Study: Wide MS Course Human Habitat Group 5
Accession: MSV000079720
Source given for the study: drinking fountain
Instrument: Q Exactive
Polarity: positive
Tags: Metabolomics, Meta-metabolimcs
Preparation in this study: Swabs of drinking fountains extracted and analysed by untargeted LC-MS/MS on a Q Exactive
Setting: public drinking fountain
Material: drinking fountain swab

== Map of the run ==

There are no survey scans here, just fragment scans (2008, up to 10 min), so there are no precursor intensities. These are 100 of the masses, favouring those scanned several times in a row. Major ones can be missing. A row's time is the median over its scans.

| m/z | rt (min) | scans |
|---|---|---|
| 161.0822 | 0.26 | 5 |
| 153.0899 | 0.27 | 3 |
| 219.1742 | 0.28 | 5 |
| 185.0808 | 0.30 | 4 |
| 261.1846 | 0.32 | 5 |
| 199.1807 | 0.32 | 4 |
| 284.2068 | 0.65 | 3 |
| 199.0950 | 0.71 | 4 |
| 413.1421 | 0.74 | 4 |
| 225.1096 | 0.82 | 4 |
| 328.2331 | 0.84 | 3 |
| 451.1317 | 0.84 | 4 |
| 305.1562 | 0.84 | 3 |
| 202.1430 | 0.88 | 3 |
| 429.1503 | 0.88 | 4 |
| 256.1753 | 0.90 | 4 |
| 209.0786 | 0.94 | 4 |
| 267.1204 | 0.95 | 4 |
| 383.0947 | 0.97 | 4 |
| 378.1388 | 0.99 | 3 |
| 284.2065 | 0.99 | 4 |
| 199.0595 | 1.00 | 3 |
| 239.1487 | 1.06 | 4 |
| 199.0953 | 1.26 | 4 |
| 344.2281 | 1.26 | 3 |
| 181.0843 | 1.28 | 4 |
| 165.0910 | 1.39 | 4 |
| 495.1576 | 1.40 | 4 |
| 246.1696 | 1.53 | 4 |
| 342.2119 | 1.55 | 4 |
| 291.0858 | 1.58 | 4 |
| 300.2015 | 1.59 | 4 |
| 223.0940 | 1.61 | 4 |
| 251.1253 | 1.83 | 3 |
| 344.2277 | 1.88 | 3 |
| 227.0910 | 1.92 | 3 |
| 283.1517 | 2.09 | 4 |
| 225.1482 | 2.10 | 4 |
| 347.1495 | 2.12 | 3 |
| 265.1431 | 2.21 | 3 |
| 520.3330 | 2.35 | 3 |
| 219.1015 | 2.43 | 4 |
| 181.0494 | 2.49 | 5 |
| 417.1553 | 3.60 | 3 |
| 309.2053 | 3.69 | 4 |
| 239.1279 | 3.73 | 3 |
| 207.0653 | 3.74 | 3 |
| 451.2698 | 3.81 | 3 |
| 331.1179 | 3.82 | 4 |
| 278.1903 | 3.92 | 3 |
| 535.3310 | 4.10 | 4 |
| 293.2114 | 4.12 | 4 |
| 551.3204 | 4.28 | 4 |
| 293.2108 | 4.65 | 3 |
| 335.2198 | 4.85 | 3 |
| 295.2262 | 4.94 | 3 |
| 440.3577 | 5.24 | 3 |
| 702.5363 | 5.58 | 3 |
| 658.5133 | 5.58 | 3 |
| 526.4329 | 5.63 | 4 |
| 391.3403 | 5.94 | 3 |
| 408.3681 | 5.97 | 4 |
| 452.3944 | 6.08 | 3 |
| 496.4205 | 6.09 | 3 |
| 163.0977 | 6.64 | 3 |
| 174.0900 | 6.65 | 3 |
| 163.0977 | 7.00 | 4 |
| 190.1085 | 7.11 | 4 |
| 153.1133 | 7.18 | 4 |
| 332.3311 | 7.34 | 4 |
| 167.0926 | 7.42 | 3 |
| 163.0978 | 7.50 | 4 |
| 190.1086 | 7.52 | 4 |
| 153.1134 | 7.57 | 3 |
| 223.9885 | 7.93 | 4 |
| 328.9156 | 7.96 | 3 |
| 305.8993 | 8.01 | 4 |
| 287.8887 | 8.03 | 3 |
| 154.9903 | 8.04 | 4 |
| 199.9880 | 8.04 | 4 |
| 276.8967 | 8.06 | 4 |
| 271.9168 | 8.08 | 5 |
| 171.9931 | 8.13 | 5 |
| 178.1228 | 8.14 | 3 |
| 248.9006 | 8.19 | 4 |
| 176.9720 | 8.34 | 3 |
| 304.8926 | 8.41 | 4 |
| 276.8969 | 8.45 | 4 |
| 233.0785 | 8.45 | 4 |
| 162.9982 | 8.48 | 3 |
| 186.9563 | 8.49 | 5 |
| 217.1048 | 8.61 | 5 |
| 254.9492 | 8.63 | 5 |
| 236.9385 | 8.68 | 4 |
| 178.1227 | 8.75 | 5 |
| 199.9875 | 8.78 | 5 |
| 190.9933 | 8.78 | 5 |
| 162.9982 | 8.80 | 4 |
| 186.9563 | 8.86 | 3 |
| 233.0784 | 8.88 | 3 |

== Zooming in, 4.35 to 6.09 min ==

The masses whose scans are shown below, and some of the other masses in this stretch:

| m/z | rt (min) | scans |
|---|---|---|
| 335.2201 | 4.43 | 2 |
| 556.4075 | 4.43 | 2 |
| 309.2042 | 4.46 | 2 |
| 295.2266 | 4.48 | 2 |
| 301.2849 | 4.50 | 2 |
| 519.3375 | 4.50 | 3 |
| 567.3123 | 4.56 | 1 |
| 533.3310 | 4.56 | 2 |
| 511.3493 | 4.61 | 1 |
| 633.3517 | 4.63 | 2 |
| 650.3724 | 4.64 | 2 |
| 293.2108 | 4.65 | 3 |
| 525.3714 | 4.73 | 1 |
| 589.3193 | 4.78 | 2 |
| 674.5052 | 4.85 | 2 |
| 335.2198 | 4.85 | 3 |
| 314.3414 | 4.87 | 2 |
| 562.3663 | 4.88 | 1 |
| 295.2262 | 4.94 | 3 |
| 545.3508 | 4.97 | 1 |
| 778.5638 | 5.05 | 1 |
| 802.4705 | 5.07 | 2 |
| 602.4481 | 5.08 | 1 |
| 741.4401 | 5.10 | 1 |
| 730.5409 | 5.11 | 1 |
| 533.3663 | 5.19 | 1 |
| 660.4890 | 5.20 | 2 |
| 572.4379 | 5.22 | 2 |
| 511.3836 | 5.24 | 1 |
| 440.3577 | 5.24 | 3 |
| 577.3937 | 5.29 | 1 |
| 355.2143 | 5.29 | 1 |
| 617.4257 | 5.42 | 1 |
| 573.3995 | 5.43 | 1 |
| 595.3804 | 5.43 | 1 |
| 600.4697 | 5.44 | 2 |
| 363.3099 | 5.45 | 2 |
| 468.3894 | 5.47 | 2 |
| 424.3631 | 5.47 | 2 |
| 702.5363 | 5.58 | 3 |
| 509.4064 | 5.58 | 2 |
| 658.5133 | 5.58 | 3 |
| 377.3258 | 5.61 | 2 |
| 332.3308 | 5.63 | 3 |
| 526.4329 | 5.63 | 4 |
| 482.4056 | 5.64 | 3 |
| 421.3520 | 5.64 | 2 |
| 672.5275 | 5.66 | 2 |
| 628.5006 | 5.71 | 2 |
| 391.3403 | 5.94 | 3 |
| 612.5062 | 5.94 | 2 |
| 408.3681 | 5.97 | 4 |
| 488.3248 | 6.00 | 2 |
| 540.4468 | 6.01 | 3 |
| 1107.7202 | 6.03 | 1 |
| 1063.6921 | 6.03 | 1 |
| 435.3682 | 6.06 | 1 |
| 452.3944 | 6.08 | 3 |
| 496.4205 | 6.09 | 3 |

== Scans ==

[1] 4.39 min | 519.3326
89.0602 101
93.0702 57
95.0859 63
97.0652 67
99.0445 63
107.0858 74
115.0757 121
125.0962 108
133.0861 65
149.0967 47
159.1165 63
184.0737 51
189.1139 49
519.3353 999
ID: Fragments with one fitting formula: 159.1165 C12H15+, 149.0967 C10H13O+, 125.0962 C8H13O+, 115.0757 C6H11O2+, 107.0858 C8H11+, 99.0445 C5H7O2+, 97.0652 C6H9O+, 95.0859 C7H11+, 93.0702 C7H9+, 89.0602 C4H9O2+.

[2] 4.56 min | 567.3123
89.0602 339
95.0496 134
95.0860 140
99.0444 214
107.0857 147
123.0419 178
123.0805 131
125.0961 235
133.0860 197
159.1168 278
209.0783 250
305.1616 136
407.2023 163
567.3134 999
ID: Fragments with one fitting formula: 159.1168 C12H15+, 123.0805 C8H11O+, 107.0857 C8H11+, 99.0444 C5H7O2+, 95.0860 C7H11+, 95.0496 C6H7O+, 89.0602 C4H9O2+.

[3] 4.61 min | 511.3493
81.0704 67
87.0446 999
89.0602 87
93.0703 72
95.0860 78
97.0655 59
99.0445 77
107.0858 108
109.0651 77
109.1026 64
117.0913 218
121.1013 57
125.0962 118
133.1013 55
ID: Fragments with one fitting formula: 125.0962 C8H13O+, 121.1013 C9H13+, 117.0913 C6H13O2+, 109.0651 C7H9O+, 107.0858 C8H11+, 99.0445 C5H7O2+, 97.0655 C6H9O+, 95.0860 C7H11+, 93.0703 C7H9+, 89.0602 C4H9O2+, 87.0446 C4H7O2+, 81.0704 C6H9+. Formula candidates: C25H51O10+ 0.10. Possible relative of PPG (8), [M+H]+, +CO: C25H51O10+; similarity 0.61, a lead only.

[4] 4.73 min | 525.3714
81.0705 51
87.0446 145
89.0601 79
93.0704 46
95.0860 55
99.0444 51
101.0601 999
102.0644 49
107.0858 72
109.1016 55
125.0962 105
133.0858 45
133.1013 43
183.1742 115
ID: Formula candidates: C37H49O2+ 0.62. If C37H49O2+: peaks explained: 183.1742 C12H23O+, 125.0962 C8H13O+, 109.1016 C8H13+, 107.0858 C8H11+, 101.0601 C5H9O2+, 99.0444 C5H7O2+, 95.0860 C7H11+, 93.0704 C7H9+, 87.0446 C4H7O2+, 81.0705 C6H9+.

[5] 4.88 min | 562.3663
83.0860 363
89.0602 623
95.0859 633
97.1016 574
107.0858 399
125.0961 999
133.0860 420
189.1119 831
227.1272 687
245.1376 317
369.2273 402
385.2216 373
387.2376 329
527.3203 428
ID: Fragments with one fitting formula: 125.0961 C8H13O+, 107.0858 C8H11+, 97.1016 C7H13+, 95.0859 C7H11+, 89.0602 C4H9O2+, 83.0860 C6H11+.

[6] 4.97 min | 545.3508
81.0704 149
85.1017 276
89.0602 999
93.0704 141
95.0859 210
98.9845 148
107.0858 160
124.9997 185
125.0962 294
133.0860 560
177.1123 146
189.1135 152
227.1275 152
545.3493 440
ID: Fragments with one fitting formula: 125.0962 C8H13O+, 107.0858 C8H11+, 95.0859 C7H11+, 93.0704 C7H9+, 89.0602 C4H9O2+, 85.1017 C6H13+, 81.0704 C6H9+.

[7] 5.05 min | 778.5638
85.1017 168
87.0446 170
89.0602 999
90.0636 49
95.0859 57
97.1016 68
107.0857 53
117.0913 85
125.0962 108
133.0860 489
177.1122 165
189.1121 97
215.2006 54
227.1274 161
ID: Fragments with one fitting formula: 125.0962 C8H13O+, 117.0913 C6H13O2+, 107.0857 C8H11+, 97.1016 C7H13+, 95.0859 C7H11+, 89.0602 C4H9O2+, 87.0446 C4H7O2+, 85.1017 C6H13+.

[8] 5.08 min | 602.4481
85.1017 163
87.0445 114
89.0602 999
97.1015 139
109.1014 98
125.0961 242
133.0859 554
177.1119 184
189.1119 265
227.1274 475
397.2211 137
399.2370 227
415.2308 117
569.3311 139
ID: Best ion formula, uncertain: C29H64NO11+. Confidence 0.63.
Fragment ions: m/z 85.1017 C6H13+; m/z 87.0445 C4H7O2+; m/z 89.0602 C4H9O2+; m/z 97.1015 C7H13+; m/z 109.1014 C8H13+; m/z 125.0961 C8H13O+; m/z 177.1119 C8H17O4+; m/z 189.1119 C9H17O4+; m/z 227.1274 C12H19O4+
Possible structures for C29H60O11 [M+NH4]+ (probability): CCCCCCCCCOCCOCCOCCOCCOCCOCCOCCOCCOCCOCCO: 0.38; something else: 0.62

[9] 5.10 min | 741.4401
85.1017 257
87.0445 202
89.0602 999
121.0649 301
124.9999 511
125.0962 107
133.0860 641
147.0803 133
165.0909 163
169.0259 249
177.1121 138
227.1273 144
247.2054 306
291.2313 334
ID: Fragments with one fitting formula: 125.0962 C8H13O+, 121.0649 C8H9O+, 89.0602 C4H9O2+, 87.0445 C4H7O2+, 85.1017 C6H13+.

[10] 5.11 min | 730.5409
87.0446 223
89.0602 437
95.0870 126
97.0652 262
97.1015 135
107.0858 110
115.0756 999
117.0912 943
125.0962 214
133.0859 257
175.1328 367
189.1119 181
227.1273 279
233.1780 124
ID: Fragments with one fitting formula: 125.0962 C8H13O+, 117.0912 C6H13O2+, 115.0756 C6H11O2+, 107.0858 C8H11+, 97.1015 C7H13+, 97.0652 C6H9O+, 89.0602 C4H9O2+, 87.0446 C4H7O2+.

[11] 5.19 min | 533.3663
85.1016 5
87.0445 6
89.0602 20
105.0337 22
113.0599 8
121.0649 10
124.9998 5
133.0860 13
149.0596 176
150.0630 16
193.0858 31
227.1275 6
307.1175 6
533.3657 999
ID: Tentatively CCCCCCCCCCOCCOCCOCCOCCOCCOCCOCCOCCO or a related isomer (C26H54O9, [M+Na]+). This ion alone may not settle the call. Confidence 0.56.
Fragment ions: m/z 89.0602 C4H9O2+; m/z 105.0337 C7H5O+; m/z 113.0599 C6H9O2+; m/z 121.0649 C8H9O+; m/z 149.0596 C9H9O2+; m/z 193.0858 C11H13O3+; m/z 533.3657 precursor

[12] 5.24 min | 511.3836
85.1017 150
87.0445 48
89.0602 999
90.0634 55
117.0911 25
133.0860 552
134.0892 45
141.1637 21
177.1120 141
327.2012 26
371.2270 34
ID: Comes out with scan 11, and together they fit one molecule, C26H54O9, as [M+Na]+ there and [M+H]+ here. Tentatively CCCCCCCCCCOCCOCCOCCOCCOCCOCCOCCOCCO or a related isomer (C26H54O9, [M+H]+). Confidence 0.60. Class: Organooxygen compounds.
Fragment ions: m/z 85.1017 C6H13+; m/z 87.0445 C4H7O2+; m/z 89.0602 C4H9O2+; m/z 177.1120 C8H17O4+

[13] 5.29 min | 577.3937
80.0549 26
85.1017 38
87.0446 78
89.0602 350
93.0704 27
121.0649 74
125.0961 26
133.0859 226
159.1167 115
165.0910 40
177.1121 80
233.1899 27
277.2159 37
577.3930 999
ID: Ion C28H58NaO10+, likely [M+Na]+ of C28H58O10; structure open. This ion alone may not settle the call. Confidence 0.75.
Fragment ions: m/z 85.1017 C6H13+; m/z 87.0446 C4H7O2+; m/z 89.0602 C4H9O2+; m/z 93.0704 C7H9+; m/z 121.0649 C8H9O+; m/z 125.0961 C8H13O+; m/z 159.1167 C12H15+; m/z 165.0910 C10H13O2+; m/z 177.1121 C8H17O4+; m/z 233.1899 C16H25O+; m/z 277.2159 C18H29O2+; m/z 577.3930 precursor

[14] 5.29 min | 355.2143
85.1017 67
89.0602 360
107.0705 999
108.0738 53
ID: [M+H]+ of C16H34O6S; probably 2-(2-dodecoxyethoxy)ethyl hydrogen sulfate, CCCCCCCCCCCCOCCOCCOS(=O)(=O)O or a near isomer. Confidence 0.74.
Fragment ions: m/z 85.1017 C6H13+; m/z 89.0602 C4H9O2+; m/z 107.0705 C4H11O3+

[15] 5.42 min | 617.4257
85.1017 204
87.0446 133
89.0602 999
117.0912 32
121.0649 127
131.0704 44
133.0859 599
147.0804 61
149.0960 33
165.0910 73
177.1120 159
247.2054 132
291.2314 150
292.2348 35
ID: Likely Nonoxynol-9, CCCCCCCCCc1ccc(OCCOCCOCCOCCOCCOCCOCCOCCOCCO)cc1 (C33H60O10, [M+H]+). Confidence 0.73. Class: Phenol ethers.
Fragment ions: m/z 85.1017 C6H13+ from *CCCCCC; m/z 87.0446 C4H7O2+; m/z 89.0602 C4H9O2+ from *CCOCCO; m/z 121.0649 C8H9O+; m/z 131.0704 C6H11O3+; m/z 147.0804 C10H11O+; m/z 165.0910 C10H13O2+; m/z 177.1120 C8H17O4+ from *CCOCCOCCOCCO; m/z 247.2054 C17H27O+ from *CCOc1ccc(CCCCCCCCC)cc1; m/z 291.2314 C19H31O2+ from *CCOCCOc1ccc(CCCCCCCCC)cc1
Possible structures for C33H60O10 [M+H]+ (probability): Nonoxynol-9, CCCCCCCCCc1ccc(OCCOCCOCCOCCOCCOCCOCCOCCOCCO)cc1: 0.73; CCC(C)CC(C)(CC)c1ccc(OCCOCCOCCOCCOCCOCCOCCOCCOCCO)cc1: 0.04; something else: 0.23

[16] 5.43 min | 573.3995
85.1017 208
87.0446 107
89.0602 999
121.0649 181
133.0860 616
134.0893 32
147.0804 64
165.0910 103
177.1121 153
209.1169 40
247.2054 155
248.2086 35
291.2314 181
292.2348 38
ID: Tentatively CCCCCCCCCc1ccc(OCCOCCOCCOCCOCCOCCOCCOCCO)cc1 or a related isomer (C31H56O9, [M+H]+). Confidence 0.52.
Fragment ions: m/z 85.1017 C6H13+; m/z 87.0446 C4H7O2+; m/z 121.0649 C8H9O+; m/z 147.0804 C10H11O+; m/z 165.0910 C10H13O2+; m/z 209.1169 C12H17O3+; m/z 247.2054 C17H27O+; m/z 291.2314 C19H31O2+
Possible structures for C31H56O9 [M+H]+ (probability): CCCCCCCCCc1ccc(OCCOCCOCCOCCOCCOCCOCCOCCO)cc1: 0.25; CCCCCCC(C)(C)c1ccc(OCCOCCOCCOCCOCCOCCOCCOCCO)cc1: 0.06; CCC(C)CCC(CC)c1ccc(OCCOCCOCCOCCOCCOCCOCCOCCO)cc1: 0.03; something else: 0.66

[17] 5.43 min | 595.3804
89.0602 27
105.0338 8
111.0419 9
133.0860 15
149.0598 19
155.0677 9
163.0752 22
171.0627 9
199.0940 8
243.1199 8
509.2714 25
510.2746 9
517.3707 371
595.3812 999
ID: Comes out with scan 16, and the two masses fit one molecule, C31H56O9, as [M+H]+ there and [M+Na]+ here. So this ion is probably C31H56NaO9+.

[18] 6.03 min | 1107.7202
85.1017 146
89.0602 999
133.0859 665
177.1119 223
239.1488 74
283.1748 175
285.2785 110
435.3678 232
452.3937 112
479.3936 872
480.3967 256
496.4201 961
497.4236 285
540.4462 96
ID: Fragments with one fitting formula: 89.0602 C4H9O2+, 85.1017 C6H13+.

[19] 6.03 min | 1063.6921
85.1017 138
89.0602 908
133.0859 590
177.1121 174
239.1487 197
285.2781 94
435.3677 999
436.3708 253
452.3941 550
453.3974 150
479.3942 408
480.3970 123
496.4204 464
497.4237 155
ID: Fragments with one fitting formula: 89.0602 C4H9O2+, 85.1017 C6H13+.

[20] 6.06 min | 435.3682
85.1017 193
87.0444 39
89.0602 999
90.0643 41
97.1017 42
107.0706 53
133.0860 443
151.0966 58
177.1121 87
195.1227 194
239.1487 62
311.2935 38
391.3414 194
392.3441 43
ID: Tentatively CCCCCCCCCCCCCCOCCOCCOCCOCCOCCO or a related isomer (C24H50O6, [M+H]+). Confidence 0.56. Class: Organooxygen compounds.
Fragment ions: m/z 85.1017 C6H13+; m/z 97.1017 C7H13+; m/z 107.0706 C4H11O3+; m/z 151.0966 C6H15O4+; m/z 195.1227 C8H19O5+; m/z 239.1487 C10H23O6+ (loss of C14H28); m/z 391.3414 C22H47O5+ (loss of C2H4O)

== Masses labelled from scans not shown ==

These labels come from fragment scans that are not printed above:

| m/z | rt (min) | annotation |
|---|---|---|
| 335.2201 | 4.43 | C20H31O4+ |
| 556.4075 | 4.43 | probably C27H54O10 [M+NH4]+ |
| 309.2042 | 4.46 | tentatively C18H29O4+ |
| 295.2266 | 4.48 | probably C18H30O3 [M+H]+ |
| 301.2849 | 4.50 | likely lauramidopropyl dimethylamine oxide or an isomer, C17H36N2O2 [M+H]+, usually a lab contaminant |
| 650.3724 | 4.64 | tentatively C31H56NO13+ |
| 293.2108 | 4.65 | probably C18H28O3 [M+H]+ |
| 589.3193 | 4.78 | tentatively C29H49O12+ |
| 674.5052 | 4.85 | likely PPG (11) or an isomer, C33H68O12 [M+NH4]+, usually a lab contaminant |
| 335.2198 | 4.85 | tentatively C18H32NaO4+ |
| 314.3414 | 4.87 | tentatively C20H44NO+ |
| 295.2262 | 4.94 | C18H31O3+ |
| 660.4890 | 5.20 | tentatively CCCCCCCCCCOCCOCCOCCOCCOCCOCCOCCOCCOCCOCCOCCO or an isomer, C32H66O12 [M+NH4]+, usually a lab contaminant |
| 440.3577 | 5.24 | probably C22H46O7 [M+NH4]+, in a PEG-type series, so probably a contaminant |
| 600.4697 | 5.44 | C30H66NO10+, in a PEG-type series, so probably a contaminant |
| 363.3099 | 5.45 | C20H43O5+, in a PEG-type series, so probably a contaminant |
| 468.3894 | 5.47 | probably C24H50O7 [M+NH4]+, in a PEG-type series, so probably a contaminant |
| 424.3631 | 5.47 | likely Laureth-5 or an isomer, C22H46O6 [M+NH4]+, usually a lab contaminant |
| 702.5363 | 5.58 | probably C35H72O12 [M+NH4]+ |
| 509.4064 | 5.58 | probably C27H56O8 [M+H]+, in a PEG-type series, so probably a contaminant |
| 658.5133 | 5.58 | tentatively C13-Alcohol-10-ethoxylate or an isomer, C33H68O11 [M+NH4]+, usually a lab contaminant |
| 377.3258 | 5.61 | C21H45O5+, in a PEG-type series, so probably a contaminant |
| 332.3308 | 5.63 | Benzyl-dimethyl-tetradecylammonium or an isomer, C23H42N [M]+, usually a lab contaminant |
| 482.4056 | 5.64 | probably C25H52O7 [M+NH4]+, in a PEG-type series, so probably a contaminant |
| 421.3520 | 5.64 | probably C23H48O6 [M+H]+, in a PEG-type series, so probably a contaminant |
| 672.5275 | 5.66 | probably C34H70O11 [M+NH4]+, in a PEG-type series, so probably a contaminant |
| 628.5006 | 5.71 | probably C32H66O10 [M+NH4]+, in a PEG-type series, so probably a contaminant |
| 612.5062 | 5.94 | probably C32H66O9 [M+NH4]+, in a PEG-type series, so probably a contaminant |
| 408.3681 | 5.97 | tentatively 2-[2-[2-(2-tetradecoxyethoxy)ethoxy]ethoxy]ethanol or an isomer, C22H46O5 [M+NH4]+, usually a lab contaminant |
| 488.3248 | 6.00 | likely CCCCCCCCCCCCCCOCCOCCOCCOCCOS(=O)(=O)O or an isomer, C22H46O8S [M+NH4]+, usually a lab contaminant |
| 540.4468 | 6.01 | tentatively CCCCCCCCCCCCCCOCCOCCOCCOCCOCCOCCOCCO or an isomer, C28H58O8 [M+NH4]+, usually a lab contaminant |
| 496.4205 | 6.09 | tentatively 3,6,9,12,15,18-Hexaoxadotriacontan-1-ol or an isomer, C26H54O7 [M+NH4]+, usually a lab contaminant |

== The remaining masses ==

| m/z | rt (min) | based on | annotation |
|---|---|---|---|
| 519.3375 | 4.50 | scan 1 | unknown |
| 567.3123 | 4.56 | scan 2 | unknown |
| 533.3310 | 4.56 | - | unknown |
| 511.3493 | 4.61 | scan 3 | unknown |
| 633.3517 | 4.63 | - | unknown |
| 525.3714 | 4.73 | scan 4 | unknown |
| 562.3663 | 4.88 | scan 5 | unknown |
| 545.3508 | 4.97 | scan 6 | unknown |
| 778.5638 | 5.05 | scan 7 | unknown |
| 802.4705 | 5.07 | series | probably a PEG-type polymer or detergent, in a series 44.026 Da apart in neutral mass |
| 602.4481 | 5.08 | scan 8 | tentatively C29H64NO11+, in a PEG-type series, so probably a contaminant |
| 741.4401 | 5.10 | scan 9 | unknown |
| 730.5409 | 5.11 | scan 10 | unknown |
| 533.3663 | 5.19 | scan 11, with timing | probably [M+Na]+ of the molecule that gives 511.3836 (tentatively CCCCCCCCCCOCCOCCOCCOCCOCCOCCOCCOCCO or an isomer), usually a lab contaminant |
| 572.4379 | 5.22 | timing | probably [M+NH4]+ of the molecule that gives 577.3937 (C28H58O10) |
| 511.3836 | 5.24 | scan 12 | tentatively CCCCCCCCCCOCCOCCOCCOCCOCCOCCOCCOCCO or an isomer, C26H54O9 [M+H]+, usually a lab contaminant |
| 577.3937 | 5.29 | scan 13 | probably C28H58O10 [M+Na]+ |
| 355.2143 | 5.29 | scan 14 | likely 2-(2-dodecoxyethoxy)ethyl hydrogen sulfate or an isomer, C16H34O6S [M+H]+, usually a lab contaminant |
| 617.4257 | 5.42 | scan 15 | likely Nonoxynol-9, C33H60O10 [M+H]+, usually a lab contaminant |
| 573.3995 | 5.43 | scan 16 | tentatively CCCCCCCCCc1ccc(OCCOCCOCCOCCOCCOCCOCCOCCO)cc1 or an isomer, C31H56O9 [M+H]+, usually a lab contaminant |
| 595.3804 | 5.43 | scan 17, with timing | probably [M+Na]+ of the molecule that gives 573.3995 (tentatively CCCCCCCCCc1ccc(OCCOCCOCCOCCOCCOCCOCCOCCO)cc1 or an isomer), usually a lab contaminant |
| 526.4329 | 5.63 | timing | probably [M+NH4]+ of the molecule that gives 509.4064 (C27H56O8), in a PEG-type series, so probably a contaminant |
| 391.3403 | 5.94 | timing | probably [M+H]+ of the molecule that gives 408.3681 (C22H46O5), usually a lab contaminant |
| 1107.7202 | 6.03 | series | probably a PEG-type polymer or detergent, in a series 44.026 Da apart in neutral mass |
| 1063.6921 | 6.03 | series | probably a PEG-type polymer or detergent, in a series 44.026 Da apart in neutral mass |
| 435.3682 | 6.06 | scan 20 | tentatively CCCCCCCCCCCCCCOCCOCCOCCOCCOCCO or an isomer, C24H50O6 [M+H]+, usually a lab contaminant |
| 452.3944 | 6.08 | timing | probably [M+NH4]+ of the molecule that gives 435.3682 (tentatively CCCCCCCCCCCCCCOCCOCCOCCOCCOCCO or an isomer), usually a lab contaminant |

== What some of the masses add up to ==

- At 5.24 min, 2 masses probably come from one molecule, tentatively CCCCCCCCCCOCCOCCOCCOCCOCCOCCOCCOCCO or an isomer (C26H54O9), usually a lab contaminant: 511.3836 [M+H]+ and 533.3663 [M+Na]+.
- At 5.29 min, 2 masses probably come from one molecule, C28H58O10: 577.3937 [M+Na]+ and 572.4379 [M+NH4]+.
- At 5.43 min, 2 masses probably come from one molecule, tentatively CCCCCCCCCc1ccc(OCCOCCOCCOCCOCCOCCOCCOCCO)cc1 or an isomer (C31H56O9), usually a lab contaminant: 573.3995 [M+H]+ and 595.3804 [M+Na]+.
- At 5.58 min, 2 masses probably come from one molecule, C27H56O8, in a PEG-type series, so probably a contaminant: 509.4064 [M+H]+ and 526.4329 [M+NH4]+.
- At 5.97 min, 2 masses probably come from one molecule, tentatively 2-[2-[2-(2-tetradecoxyethoxy)ethoxy]ethoxy]ethanol or an isomer (C22H46O5), usually a lab contaminant: 408.3681 [M+NH4]+ and 391.3403 [M+H]+.
- At 6.06 min, 2 masses probably come from one molecule, tentatively CCCCCCCCCCCCCCOCCOCCOCCOCCOCCO or an isomer (C24H50O6), usually a lab contaminant: 435.3682 [M+H]+ and 452.3944 [M+NH4]+.